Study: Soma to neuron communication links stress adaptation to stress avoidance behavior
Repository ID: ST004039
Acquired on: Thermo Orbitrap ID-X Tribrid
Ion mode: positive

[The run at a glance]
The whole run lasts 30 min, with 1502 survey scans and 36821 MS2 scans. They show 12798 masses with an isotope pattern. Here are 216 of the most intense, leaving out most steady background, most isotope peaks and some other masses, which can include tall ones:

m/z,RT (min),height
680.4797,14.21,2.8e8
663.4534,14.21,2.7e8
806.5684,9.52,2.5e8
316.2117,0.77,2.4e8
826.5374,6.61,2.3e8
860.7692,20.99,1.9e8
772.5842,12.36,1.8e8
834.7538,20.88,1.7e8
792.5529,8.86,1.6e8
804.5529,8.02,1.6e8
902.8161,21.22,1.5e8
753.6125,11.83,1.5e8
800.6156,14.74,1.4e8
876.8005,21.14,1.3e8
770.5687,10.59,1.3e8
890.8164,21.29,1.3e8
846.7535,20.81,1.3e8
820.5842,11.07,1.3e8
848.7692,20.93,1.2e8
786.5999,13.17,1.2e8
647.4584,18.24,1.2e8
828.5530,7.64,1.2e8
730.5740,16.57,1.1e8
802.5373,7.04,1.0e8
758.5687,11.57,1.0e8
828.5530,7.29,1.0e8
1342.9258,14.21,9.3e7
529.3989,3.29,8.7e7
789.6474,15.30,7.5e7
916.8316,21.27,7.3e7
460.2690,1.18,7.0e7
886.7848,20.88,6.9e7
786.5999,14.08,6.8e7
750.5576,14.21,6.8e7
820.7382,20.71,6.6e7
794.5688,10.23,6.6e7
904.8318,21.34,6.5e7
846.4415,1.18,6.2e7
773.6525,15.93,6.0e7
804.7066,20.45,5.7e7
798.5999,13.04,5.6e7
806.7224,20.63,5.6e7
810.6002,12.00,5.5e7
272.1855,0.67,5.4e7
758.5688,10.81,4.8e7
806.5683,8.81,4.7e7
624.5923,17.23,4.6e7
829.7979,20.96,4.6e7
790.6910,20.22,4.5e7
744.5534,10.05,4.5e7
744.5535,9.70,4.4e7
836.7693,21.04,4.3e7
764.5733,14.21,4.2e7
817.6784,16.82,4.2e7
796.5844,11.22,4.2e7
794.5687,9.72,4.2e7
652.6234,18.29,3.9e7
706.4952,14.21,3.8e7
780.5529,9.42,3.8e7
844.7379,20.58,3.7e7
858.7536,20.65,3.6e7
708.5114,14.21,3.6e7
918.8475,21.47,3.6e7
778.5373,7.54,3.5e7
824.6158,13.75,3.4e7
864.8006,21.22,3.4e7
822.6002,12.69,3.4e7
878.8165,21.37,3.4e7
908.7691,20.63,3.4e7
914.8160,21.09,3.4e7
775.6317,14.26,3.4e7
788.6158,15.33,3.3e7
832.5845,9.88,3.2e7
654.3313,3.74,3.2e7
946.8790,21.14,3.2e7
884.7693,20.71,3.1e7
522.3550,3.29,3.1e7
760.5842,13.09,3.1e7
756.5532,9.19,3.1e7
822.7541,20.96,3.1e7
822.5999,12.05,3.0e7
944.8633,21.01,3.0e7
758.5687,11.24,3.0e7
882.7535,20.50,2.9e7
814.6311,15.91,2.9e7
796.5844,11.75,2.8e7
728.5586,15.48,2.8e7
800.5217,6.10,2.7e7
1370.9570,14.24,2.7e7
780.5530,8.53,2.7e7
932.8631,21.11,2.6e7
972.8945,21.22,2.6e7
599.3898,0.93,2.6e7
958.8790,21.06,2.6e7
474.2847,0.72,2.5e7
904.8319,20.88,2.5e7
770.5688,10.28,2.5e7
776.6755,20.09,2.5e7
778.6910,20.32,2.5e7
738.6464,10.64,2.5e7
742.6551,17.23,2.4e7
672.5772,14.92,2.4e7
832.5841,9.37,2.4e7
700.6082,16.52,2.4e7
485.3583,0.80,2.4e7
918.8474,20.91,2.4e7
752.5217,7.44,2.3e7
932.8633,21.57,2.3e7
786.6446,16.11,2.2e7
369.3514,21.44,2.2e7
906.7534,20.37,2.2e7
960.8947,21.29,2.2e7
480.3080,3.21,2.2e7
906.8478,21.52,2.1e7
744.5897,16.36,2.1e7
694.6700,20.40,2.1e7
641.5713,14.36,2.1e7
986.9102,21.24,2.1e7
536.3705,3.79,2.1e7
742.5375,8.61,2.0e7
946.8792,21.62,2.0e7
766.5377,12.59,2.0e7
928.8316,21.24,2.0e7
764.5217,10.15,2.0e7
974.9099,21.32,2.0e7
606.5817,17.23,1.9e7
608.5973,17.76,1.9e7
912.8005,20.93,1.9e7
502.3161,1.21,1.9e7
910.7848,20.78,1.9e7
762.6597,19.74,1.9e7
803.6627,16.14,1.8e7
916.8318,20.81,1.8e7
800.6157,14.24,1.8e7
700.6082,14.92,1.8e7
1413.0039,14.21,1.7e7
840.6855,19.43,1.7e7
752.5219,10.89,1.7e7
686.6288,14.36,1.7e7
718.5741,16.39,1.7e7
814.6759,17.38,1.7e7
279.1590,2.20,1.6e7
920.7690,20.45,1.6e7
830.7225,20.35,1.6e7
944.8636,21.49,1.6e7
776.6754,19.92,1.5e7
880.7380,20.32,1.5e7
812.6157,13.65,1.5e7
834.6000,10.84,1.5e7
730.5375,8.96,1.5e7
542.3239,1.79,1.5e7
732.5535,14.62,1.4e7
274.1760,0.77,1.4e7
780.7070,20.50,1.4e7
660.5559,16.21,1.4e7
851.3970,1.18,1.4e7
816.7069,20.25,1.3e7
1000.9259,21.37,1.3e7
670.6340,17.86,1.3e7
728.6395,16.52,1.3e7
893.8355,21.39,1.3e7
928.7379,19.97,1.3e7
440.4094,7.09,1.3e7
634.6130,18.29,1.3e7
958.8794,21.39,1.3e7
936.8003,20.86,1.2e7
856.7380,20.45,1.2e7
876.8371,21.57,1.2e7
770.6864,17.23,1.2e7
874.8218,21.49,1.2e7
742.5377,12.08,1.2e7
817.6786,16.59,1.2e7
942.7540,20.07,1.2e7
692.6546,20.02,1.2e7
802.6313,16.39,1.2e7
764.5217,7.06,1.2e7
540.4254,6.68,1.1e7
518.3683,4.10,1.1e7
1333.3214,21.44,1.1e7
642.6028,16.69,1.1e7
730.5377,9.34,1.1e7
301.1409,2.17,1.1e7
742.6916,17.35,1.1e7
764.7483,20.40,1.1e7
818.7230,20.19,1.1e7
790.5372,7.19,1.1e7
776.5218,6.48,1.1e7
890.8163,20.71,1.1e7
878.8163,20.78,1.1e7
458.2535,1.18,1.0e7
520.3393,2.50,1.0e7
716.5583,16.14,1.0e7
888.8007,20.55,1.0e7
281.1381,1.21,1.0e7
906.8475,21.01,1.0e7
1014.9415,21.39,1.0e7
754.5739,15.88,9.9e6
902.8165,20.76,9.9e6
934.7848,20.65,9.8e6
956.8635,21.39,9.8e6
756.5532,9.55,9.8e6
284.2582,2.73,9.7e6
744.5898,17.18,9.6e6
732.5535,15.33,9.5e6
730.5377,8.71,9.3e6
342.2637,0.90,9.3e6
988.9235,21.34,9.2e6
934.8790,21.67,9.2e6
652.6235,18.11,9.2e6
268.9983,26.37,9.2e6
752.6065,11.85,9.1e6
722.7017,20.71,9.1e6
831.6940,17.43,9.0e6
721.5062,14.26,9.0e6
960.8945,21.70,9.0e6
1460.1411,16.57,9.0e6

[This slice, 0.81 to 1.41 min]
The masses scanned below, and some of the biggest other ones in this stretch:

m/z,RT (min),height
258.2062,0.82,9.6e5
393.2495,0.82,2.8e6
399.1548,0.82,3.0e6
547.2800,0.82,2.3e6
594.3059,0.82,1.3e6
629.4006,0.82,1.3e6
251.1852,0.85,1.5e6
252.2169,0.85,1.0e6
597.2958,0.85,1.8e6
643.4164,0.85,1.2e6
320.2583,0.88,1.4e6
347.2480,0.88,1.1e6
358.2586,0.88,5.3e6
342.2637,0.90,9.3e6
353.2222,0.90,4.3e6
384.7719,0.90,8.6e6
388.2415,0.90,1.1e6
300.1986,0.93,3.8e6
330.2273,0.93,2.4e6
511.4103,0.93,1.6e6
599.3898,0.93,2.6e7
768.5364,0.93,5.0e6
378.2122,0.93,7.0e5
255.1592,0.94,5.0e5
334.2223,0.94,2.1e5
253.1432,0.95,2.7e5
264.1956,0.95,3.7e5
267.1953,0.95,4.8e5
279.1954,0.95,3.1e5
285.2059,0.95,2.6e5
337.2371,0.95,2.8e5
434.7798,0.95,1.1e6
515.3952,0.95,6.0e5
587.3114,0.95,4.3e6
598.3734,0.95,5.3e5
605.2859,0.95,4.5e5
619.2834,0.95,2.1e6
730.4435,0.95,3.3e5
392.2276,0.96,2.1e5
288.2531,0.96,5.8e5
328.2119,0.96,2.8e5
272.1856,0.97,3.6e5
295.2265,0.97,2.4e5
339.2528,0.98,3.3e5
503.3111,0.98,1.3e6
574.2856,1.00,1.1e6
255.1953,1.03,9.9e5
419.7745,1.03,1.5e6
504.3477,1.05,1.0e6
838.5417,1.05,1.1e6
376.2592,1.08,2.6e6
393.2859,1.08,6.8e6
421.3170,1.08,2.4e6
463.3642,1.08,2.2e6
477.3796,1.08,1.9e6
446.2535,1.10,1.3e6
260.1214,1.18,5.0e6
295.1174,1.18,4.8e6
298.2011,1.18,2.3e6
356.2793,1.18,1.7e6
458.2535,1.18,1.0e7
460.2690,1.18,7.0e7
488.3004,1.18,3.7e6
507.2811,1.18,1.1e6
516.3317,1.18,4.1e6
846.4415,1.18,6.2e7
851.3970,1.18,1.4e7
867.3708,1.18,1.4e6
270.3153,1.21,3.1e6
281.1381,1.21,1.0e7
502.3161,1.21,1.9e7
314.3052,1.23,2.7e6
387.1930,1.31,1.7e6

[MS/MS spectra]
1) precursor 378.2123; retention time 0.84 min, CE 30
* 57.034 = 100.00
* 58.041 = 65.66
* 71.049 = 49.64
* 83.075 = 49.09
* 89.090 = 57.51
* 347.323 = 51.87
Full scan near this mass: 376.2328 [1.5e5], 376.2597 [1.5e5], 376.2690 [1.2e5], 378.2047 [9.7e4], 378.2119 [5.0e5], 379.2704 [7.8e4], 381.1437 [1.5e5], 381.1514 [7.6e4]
Ion C17H32NO8+, likely [M+NH4]+ of C17H28O8; structure open. A better scan would help confirm this.
Structure candidates for C17H28O8 [M+NH4]+, most likely first: C(OCC(COCC1CO1)(COCC1CO1)COCC1CO1)C1CO1: 0.34; CCC(=O)OCC(COC(=O)CC)(COC(=O)CC)COC(=O)CC: 0.05; other: 0.61
Annotated peaks: 57.034: C3H5O+; 71.049: C4H7O+

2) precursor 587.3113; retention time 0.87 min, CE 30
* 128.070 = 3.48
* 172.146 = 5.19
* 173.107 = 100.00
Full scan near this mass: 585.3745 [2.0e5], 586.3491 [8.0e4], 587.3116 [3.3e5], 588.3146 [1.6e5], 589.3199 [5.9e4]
Small ions: 173.107 C11H13N2+. Candidate ion formulas, none certain: C35H43N2O6+ 0.49. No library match.

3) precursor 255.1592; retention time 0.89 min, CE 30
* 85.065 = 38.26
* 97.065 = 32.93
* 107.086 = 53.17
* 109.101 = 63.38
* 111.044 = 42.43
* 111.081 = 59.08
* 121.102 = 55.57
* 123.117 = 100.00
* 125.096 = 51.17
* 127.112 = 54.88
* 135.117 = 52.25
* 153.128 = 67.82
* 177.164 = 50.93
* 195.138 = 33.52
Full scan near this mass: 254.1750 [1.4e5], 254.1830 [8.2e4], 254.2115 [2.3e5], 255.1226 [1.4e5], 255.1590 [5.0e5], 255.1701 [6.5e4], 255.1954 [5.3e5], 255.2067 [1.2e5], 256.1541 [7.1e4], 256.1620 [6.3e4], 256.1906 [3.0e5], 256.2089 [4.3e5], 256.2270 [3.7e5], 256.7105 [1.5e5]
Ion C14H23O4+, likely [M+H]+ of C14H22O4; structure open. The spectrum may be mixed.
Annotated peaks: 85.065: C5H9O+ loss of C9H14O3; 97.065: C6H9O+ loss of C8H14O3; 107.086: C8H11+ loss of C6H12O4; 109.101: C8H13+ loss of C6H10O4; 111.044: C6H7O2+ loss of C8H16O2; 111.081: C7H11O+ loss of C7H12O3; 121.102: C9H13+ loss of C5H10O4; 123.117: C9H15+ loss of C5H8O4; 125.096: C8H13O+ loss of C6H10O3; 127.112: C8H15O+ loss of C6H8O3; 135.117: C10H15+ loss of C4H8O4; 153.128: C10H17O+ loss of C4H6O3; 177.164: C13H21+ loss of CH2O4; 195.138: C12H19O2+ loss of C2H4O2

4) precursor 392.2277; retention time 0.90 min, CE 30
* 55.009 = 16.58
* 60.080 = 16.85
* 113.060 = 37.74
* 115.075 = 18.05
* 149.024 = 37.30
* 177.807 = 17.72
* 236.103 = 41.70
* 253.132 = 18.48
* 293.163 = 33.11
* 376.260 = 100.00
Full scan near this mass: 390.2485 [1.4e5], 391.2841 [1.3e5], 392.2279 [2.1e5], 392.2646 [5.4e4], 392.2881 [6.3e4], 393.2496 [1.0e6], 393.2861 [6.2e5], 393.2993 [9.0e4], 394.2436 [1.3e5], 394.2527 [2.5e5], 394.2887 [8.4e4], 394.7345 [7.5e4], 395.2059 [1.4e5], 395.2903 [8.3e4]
Small ions: 113.060 C6H9O2+, 60.080 C3H10N+. No formula scored well. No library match.

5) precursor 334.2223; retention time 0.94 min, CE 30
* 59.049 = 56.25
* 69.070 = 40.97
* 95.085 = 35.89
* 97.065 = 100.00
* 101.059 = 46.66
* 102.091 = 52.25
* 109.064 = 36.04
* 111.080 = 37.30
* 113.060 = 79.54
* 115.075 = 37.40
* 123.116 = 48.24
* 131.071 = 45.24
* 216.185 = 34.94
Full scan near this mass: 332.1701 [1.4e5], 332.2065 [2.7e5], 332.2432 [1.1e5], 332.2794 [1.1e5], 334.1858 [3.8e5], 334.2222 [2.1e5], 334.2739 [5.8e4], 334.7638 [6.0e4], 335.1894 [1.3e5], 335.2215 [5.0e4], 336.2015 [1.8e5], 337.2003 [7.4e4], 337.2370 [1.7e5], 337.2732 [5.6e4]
Tentative composition C16H32NO6+. The spectrum may be mixed.
Annotated peaks: 59.049: C3H7O+; 69.070: C5H9+; 95.085: C7H11+; 97.065: C6H9O+; 101.059: C5H9O2+; 102.091: C5H12NO+; 109.064: C7H9O+; 111.080: C7H11O+; 113.060: C6H9O2+; 115.075: C6H11O2+; 123.116: C9H15+; 131.071: C6H11O3+

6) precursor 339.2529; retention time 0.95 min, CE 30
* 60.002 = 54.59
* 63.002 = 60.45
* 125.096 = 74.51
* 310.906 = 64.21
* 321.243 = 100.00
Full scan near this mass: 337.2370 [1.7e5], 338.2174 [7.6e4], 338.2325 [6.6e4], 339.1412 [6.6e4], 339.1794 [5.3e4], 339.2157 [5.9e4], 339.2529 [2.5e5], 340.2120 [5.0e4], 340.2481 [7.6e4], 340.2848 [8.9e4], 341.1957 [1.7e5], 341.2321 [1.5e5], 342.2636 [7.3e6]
The ion is C20H35O4+. Some main peaks are unassigned, so the spectrum may be mixed.

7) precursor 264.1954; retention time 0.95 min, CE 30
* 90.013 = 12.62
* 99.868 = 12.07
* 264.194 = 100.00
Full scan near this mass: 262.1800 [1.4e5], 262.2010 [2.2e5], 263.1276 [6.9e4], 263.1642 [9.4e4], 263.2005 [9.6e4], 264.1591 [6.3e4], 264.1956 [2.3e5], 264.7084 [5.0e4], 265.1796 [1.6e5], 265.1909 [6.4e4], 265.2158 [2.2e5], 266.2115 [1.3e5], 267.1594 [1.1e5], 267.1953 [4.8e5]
Tentative composition C16H26NO2+. A better scan would help confirm this.

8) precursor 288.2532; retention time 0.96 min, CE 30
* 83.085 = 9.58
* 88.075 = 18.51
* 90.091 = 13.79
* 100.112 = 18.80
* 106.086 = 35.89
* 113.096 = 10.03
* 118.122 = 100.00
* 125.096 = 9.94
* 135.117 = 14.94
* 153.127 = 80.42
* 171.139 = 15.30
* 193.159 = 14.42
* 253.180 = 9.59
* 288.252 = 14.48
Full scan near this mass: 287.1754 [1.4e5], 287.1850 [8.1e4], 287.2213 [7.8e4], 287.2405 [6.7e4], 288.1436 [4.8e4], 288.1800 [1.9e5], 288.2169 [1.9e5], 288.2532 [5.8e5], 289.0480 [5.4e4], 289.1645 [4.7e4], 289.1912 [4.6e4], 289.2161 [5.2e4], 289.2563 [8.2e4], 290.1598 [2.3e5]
Tentative composition C16H34NO3+.
Annotated peaks: 83.085: C6H11+; 88.075: C4H10NO+; 90.091: C4H12NO+ loss of C12H22O2; 100.112: C6H14N+ loss of C10H20O3; 106.086: C4H12NO2+ loss of C12H22O; 113.096: C7H13O+ loss of C9H21NO2; 118.122: C6H16NO+ loss of C10H18O2; 125.096: C8H13O+; 135.117: C10H15+; 153.127: C10H17O+; 171.139: C10H19O2+ loss of C6H15NO; 193.159: C13H21O+; 288.252: C16H34NO3+ (precursor)

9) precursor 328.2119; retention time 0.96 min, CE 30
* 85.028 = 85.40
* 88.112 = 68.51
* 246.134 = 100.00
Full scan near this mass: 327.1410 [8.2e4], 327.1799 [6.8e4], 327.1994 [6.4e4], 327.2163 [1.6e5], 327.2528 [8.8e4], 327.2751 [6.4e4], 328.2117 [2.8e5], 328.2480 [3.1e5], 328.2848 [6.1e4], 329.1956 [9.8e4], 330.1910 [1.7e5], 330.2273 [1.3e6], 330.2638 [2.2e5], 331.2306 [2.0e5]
Tentative composition C17H30NO5+. Class: Fatty Acyls. The spectrum may be mixed.
Annotated peaks: 85.028: C4H5O2+; 88.112: C5H14N+; 246.134: C11H20NO5+ loss of C6H10

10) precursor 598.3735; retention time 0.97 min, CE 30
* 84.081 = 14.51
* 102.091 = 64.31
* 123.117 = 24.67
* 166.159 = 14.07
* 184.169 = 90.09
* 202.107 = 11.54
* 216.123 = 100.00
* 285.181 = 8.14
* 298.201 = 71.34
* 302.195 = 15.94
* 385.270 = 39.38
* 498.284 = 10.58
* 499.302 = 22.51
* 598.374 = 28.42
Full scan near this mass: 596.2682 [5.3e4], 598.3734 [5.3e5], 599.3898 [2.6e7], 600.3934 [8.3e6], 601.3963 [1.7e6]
Small ions: 166.159 C11H20N+, 123.117 C9H15+, 102.091 C5H12NO+, 84.081 C5H10N+. No formula scored well. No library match.

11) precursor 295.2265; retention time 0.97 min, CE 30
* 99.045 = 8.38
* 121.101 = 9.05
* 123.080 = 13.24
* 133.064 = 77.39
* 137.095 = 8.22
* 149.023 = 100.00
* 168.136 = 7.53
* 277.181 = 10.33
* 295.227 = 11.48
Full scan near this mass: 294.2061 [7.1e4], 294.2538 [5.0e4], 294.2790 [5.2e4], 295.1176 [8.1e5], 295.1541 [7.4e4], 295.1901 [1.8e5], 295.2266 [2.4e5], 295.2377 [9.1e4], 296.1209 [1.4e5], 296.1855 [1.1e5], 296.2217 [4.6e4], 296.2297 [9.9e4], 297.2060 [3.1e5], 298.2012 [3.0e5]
Tentative composition C18H31O3+. The spectrum may be mixed.

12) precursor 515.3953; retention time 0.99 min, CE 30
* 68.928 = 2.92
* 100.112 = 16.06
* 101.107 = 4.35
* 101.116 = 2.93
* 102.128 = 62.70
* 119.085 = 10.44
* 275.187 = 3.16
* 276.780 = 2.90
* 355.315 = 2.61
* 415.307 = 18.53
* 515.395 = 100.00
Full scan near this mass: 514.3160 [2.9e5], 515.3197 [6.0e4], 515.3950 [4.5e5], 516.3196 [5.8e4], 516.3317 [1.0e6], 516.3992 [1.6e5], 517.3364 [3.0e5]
Candidate ion formulas, none certain: C30H51N4O3+ 0.72. If right, neutral C30H50N4O3, [M+H]+. Assuming C30H51N4O3+: fragments: 275.187 C15H23N4O+, 119.085 C9H11+, 102.128 C6H16N+, 101.107 C5H13N2+, 100.112 C6H14N+. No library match.

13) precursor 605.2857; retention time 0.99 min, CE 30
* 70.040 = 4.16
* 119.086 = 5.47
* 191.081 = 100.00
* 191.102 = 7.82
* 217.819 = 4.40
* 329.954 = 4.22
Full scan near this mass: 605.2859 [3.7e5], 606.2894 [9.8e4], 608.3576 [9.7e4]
Small ions: 119.086 C9H11+. Candidate ion formulas, none certain: C34H41N2O8+ 0.24; C26H45N4O10S+ 0.15. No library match.

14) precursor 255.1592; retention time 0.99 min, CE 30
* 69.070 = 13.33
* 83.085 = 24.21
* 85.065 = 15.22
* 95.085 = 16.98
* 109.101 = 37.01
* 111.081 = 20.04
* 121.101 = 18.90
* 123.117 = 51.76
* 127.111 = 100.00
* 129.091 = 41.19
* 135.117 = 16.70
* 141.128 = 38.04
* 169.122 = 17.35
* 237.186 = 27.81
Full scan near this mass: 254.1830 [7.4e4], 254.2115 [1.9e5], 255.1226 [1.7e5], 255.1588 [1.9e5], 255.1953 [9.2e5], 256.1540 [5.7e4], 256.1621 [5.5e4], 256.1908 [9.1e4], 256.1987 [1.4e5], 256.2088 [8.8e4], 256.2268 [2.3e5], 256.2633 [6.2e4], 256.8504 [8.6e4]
Ion C14H23O4+, likely [M+H]+ of C14H22O4; structure open. The spectrum may be mixed.
Annotated peaks: 69.070: C5H9+ loss of C9H14O4; 83.085: C6H11+ loss of C8H12O4; 85.065: C5H9O+ loss of C9H14O3; 95.085: C7H11+ loss of C7H12O4; 109.101: C8H13+ loss of C6H10O4; 111.081: C7H11O+ loss of C7H12O3; 121.101: C9H13+ loss of C5H10O4; 123.117: C9H15+ loss of C5H8O4; 127.111: C8H15O+ loss of C6H8O3; 129.091: C7H13O2+ loss of C7H10O2; 135.117: C10H15+ loss of C4H8O4; 141.128: C9H17O+ loss of C5H6O3; 169.122: C10H17O2+ loss of C4H6O2

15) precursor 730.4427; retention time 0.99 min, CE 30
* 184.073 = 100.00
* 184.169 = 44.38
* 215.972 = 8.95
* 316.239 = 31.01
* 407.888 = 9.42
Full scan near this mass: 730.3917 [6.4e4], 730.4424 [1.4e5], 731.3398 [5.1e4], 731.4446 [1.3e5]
Level 4: C41H65NO8P+.
Annotated peaks: 184.073: C5H15NO4P+; 184.169: C11H22NO+

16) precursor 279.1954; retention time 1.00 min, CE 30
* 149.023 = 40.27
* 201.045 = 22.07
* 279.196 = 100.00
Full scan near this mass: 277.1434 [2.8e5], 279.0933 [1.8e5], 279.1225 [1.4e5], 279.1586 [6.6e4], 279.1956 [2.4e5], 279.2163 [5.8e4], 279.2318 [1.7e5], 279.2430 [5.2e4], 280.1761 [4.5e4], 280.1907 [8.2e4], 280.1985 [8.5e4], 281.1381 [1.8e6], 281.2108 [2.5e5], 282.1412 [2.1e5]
Tentative composition C17H27O3+. A better scan would help confirm this. The spectrum may be mixed.

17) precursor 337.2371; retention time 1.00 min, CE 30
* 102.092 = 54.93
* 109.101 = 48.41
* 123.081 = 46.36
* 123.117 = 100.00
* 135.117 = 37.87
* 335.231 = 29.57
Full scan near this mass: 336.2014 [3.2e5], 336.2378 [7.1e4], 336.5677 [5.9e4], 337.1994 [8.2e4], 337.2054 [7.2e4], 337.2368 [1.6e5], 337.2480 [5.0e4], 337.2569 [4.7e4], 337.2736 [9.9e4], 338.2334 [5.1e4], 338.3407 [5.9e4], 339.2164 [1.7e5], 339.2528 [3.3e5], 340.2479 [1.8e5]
Tentative composition C20H33O4+. The spectrum may be mixed.
Annotated peaks: 109.101: C8H13+; 123.117: C9H15+; 135.117: C10H15+

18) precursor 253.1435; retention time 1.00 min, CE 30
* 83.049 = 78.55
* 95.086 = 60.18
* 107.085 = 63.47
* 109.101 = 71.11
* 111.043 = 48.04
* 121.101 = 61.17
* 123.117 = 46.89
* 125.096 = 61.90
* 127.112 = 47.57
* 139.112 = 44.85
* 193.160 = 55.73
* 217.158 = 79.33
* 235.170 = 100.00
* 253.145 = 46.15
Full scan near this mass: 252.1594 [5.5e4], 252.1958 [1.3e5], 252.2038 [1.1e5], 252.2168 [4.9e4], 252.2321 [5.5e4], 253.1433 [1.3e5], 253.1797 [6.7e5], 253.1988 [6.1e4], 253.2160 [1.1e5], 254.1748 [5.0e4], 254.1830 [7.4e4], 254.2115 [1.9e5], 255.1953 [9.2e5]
Tentative composition C14H21O4+. The spectrum may be mixed.
Annotated peaks: 83.049: C5H7O+ loss of C9H14O3; 95.086: C7H11+ loss of C7H10O4; 107.085: C8H11+ loss of C6H10O4; 109.101: C8H13+ loss of C6H8O4; 111.043: C6H7O2+ loss of C8H14O2; 121.101: C9H13+ loss of C5H8O4; 123.117: C9H15+ loss of C5H6O4; 125.096: C8H13O+ loss of C6H8O3; 127.112: C8H15O+ loss of C6H6O3; 139.112: C9H15O+ loss of C5H6O3; 253.145: C14H21O4+ (precursor)

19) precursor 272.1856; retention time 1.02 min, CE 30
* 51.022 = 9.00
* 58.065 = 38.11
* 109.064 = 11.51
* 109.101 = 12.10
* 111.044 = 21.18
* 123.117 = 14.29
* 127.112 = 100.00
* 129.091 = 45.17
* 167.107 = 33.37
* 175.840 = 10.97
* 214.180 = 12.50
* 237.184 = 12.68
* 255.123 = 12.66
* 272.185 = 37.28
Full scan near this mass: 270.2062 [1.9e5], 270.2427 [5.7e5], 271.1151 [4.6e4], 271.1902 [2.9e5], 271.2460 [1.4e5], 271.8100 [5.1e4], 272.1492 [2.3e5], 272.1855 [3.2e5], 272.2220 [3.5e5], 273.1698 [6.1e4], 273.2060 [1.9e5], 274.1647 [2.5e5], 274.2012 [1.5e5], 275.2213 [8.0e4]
Tentative composition C14H26NO4+. The spectrum may be mixed.
Annotated peaks: 51.022: C4H3+; 109.064: C7H9O+ loss of C7H17NO3; 109.101: C8H13+ loss of C6H13NO4; 111.044: C6H7O2+ loss of C8H19NO2; 123.117: C9H15+ loss of C5H11NO4; 127.112: C8H15O+ loss of C6H11NO3; 129.091: C7H13O2+ loss of C7H13NO2; 167.107: C10H15O2+ loss of C4H11NO2; 214.180: C12H24NO2+ loss of C2H2O2; 272.185: C14H26NO4+ (precursor)

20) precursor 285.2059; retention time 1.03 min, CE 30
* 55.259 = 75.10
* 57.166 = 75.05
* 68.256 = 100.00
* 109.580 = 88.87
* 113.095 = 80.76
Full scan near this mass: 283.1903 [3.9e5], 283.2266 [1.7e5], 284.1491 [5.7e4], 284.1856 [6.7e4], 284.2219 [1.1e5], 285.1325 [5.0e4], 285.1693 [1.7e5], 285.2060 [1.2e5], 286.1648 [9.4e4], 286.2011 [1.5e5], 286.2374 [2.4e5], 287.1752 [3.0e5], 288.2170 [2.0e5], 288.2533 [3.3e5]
The ion is C16H29O4+. Another ion of the same compound would help confirm this. Some main peaks are unassigned, so the spectrum may be mixed. The spectrum may be mixed.

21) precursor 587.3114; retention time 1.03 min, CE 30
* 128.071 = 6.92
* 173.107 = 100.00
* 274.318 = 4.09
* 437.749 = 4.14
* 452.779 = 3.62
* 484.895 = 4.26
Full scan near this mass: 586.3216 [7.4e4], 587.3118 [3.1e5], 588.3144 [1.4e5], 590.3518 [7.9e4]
Small ions: 173.107 C11H13N2+, 128.071 C6H10NO2+. Candidate ion formulas, none certain: C35H43N2O6+ 0.39. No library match.

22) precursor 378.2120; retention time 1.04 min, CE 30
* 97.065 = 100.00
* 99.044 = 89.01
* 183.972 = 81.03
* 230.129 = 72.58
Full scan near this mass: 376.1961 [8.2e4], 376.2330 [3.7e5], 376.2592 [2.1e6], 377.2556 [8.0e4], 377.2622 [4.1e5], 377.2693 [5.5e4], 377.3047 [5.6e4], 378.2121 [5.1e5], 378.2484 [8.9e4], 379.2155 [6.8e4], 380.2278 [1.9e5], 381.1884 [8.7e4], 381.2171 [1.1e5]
Ion C17H32NO8+, likely [M+NH4]+ of C17H28O8; structure open. A better scan would help confirm this.
Structure candidates for C17H28O8 [M+NH4]+, most likely first: C(OCC(COCC1CO1)(COCC1CO1)COCC1CO1)C1CO1: 0.34; CCC(=O)OCC(COC(=O)CC)(COC(=O)CC)COC(=O)CC: 0.05; other: 0.61
Annotated peaks: 97.065: C6H9O+; 99.044: C5H7O2+; 230.129: C15H18O2+•

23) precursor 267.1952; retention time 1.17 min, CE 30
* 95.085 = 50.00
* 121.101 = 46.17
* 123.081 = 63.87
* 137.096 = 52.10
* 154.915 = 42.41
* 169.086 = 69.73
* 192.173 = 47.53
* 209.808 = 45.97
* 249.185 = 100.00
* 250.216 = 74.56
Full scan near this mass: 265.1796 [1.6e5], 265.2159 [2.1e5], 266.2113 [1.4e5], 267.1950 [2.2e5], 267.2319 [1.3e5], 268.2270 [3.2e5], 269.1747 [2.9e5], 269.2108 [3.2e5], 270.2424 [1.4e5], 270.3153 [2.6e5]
Tentative composition C16H27O3+.
Annotated peaks: 95.085: C7H11+ loss of C9H16O3; 121.101: C9H13+ loss of C7H14O3; 123.081: C8H11O+ loss of C8H16O2; 137.096: C9H13O+ loss of C7H14O2; 169.086: C9H13O3+ loss of C7H14; 249.185: C16H25O2+ loss of H2O

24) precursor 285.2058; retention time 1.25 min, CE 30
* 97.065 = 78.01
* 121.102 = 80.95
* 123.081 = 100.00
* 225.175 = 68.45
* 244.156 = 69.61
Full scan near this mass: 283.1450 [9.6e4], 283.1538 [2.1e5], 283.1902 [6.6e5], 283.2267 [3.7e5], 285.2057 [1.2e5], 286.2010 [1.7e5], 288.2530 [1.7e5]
The ion is C16H29O4+.
Structure candidates for C16H28O4 [M+H]+, most likely first: CCCCCC1(CC)C=C(CC)C(CC(=O)OC)OO1: 0.09; CC1OC(CC2(C)CCC3(C2)OC(C)C(C)O3)OC1C: 0.06; other: 0.85
Annotated peaks: 97.065: C6H9O+ loss of C10H20O3; 121.102: C9H13+ loss of C7H16O4; 123.081: C8H11O+ loss of C8H18O3

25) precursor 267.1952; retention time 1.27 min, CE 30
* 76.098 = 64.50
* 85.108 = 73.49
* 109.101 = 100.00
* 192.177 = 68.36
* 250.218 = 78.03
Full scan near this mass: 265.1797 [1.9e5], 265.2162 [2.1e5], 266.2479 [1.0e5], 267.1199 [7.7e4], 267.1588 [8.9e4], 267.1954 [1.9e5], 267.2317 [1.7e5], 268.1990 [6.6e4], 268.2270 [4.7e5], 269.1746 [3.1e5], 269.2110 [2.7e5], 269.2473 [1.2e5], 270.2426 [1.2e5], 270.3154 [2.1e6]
Tentative composition C16H27O3+. A better scan would help confirm this. Some main peaks are unassigned, so the spectrum may be mixed. The spectrum may be mixed.

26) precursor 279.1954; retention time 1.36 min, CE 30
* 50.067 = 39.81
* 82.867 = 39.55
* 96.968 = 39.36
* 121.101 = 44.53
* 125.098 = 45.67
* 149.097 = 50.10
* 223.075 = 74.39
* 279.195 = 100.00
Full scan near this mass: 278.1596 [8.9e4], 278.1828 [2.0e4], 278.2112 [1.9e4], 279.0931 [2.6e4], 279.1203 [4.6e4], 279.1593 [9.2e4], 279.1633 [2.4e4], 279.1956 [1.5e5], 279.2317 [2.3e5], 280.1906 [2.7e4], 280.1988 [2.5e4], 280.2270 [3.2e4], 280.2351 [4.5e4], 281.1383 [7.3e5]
The ion is C17H27O3+. A better scan would help confirm this. The spectrum may be mixed.

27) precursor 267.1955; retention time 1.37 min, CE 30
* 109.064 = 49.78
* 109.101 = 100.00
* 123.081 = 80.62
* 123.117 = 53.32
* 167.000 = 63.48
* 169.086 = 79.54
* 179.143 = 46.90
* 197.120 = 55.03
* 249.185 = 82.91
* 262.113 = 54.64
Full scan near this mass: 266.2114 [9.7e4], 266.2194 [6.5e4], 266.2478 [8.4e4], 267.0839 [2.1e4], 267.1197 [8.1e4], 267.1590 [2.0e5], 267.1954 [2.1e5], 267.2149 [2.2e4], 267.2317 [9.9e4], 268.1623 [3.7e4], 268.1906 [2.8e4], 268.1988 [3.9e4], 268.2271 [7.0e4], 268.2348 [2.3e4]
Tentative composition C16H27O3+. The spectrum may be mixed.
Annotated peaks: 109.064: C7H9O+ loss of C9H18O2; 109.101: C8H13+ loss of C8H14O3; 123.081: C8H11O+ loss of C8H16O2; 123.117: C9H15+ loss of C7H12O3; 169.086: C9H13O3+ loss of C7H14; 179.143: C12H19O+ loss of C4H8O2

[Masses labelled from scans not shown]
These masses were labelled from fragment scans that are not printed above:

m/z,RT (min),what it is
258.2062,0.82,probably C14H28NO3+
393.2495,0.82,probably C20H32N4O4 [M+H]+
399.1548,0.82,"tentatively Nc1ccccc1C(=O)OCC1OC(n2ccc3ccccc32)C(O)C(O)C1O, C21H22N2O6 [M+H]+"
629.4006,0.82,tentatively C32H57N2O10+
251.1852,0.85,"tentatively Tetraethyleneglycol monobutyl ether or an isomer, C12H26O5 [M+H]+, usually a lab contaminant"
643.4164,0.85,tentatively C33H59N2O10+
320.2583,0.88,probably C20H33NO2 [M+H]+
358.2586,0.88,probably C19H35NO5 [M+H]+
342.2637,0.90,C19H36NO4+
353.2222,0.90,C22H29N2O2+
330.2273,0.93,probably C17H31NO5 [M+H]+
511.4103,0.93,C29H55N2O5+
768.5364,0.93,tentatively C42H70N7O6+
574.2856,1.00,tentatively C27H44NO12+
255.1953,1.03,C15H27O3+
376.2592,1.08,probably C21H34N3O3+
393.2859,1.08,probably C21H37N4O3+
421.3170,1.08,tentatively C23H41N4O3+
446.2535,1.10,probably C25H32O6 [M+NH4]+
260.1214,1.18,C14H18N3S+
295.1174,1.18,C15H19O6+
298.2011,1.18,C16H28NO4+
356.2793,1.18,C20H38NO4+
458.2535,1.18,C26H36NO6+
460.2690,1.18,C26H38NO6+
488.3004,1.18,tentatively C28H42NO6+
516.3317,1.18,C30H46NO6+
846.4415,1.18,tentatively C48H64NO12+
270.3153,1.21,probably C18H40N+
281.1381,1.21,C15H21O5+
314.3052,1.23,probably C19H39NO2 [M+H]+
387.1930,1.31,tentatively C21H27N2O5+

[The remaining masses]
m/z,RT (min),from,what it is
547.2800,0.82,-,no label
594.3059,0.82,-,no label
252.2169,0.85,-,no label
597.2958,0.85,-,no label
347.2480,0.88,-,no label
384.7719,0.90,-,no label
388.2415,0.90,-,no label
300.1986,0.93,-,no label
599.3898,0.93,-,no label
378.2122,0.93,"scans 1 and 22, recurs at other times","probably C17H28O8 [M+NH4]+ (perhaps background, or a peak's tail)"
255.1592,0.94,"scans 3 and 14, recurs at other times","probably C14H22O4 [M+H]+ (the spectrum may be mixed) (perhaps background, or a peak's tail)"
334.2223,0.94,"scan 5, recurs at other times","tentatively C16H32NO6+ (the spectrum may be mixed) (perhaps background, or a peak's tail)"
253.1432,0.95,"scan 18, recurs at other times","tentatively C14H21O4+ (the spectrum may be mixed) (perhaps background, or a peak's tail)"
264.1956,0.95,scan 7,tentatively C16H26NO2+
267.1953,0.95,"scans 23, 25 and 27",tentatively C16H27O3+
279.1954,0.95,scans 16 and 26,tentatively C17H27O3+ (the spectrum may be mixed)
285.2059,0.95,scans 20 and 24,probably C16H29O4+ (the spectrum may be mixed)
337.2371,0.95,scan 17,tentatively C20H33O4+ (the spectrum may be mixed)
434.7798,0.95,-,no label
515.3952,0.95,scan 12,no label
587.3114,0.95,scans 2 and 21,no label
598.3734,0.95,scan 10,no label
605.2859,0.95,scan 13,no label
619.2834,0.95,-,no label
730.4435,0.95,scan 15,C41H65NO8P+
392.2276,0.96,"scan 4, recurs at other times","no label (perhaps background, or a peak's tail)"
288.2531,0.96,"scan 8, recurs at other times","tentatively C16H34NO3+ (perhaps background, or a peak's tail)"
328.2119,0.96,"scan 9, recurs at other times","tentatively C17H30NO5+ (the spectrum may be mixed) (perhaps background, or a peak's tail)"
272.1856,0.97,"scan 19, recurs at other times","tentatively C14H26NO4+ (the spectrum may be mixed) (perhaps background, or a peak's tail)"
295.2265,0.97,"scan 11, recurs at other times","tentatively C18H31O3+ (the spectrum may be mixed) (perhaps background, or a peak's tail)"
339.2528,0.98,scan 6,probably C20H35O4+ (the spectrum may be mixed)
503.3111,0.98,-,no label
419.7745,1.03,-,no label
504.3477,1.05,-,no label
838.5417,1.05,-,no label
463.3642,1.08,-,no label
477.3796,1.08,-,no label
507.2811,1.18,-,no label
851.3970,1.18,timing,probably [M+Na]+ of the molecule that gives 846.4415 (tentatively C48H60O12)
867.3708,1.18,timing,probably [M+K]+ of the molecule that gives 846.4415 (tentatively C48H60O12)
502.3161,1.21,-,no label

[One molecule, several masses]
- At 1.18 min, 3 masses probably come from one molecule, C48H60O12: 846.4415 [M+NH4]+, 851.3970 [M+Na]+ and 867.3708 [M+K]+.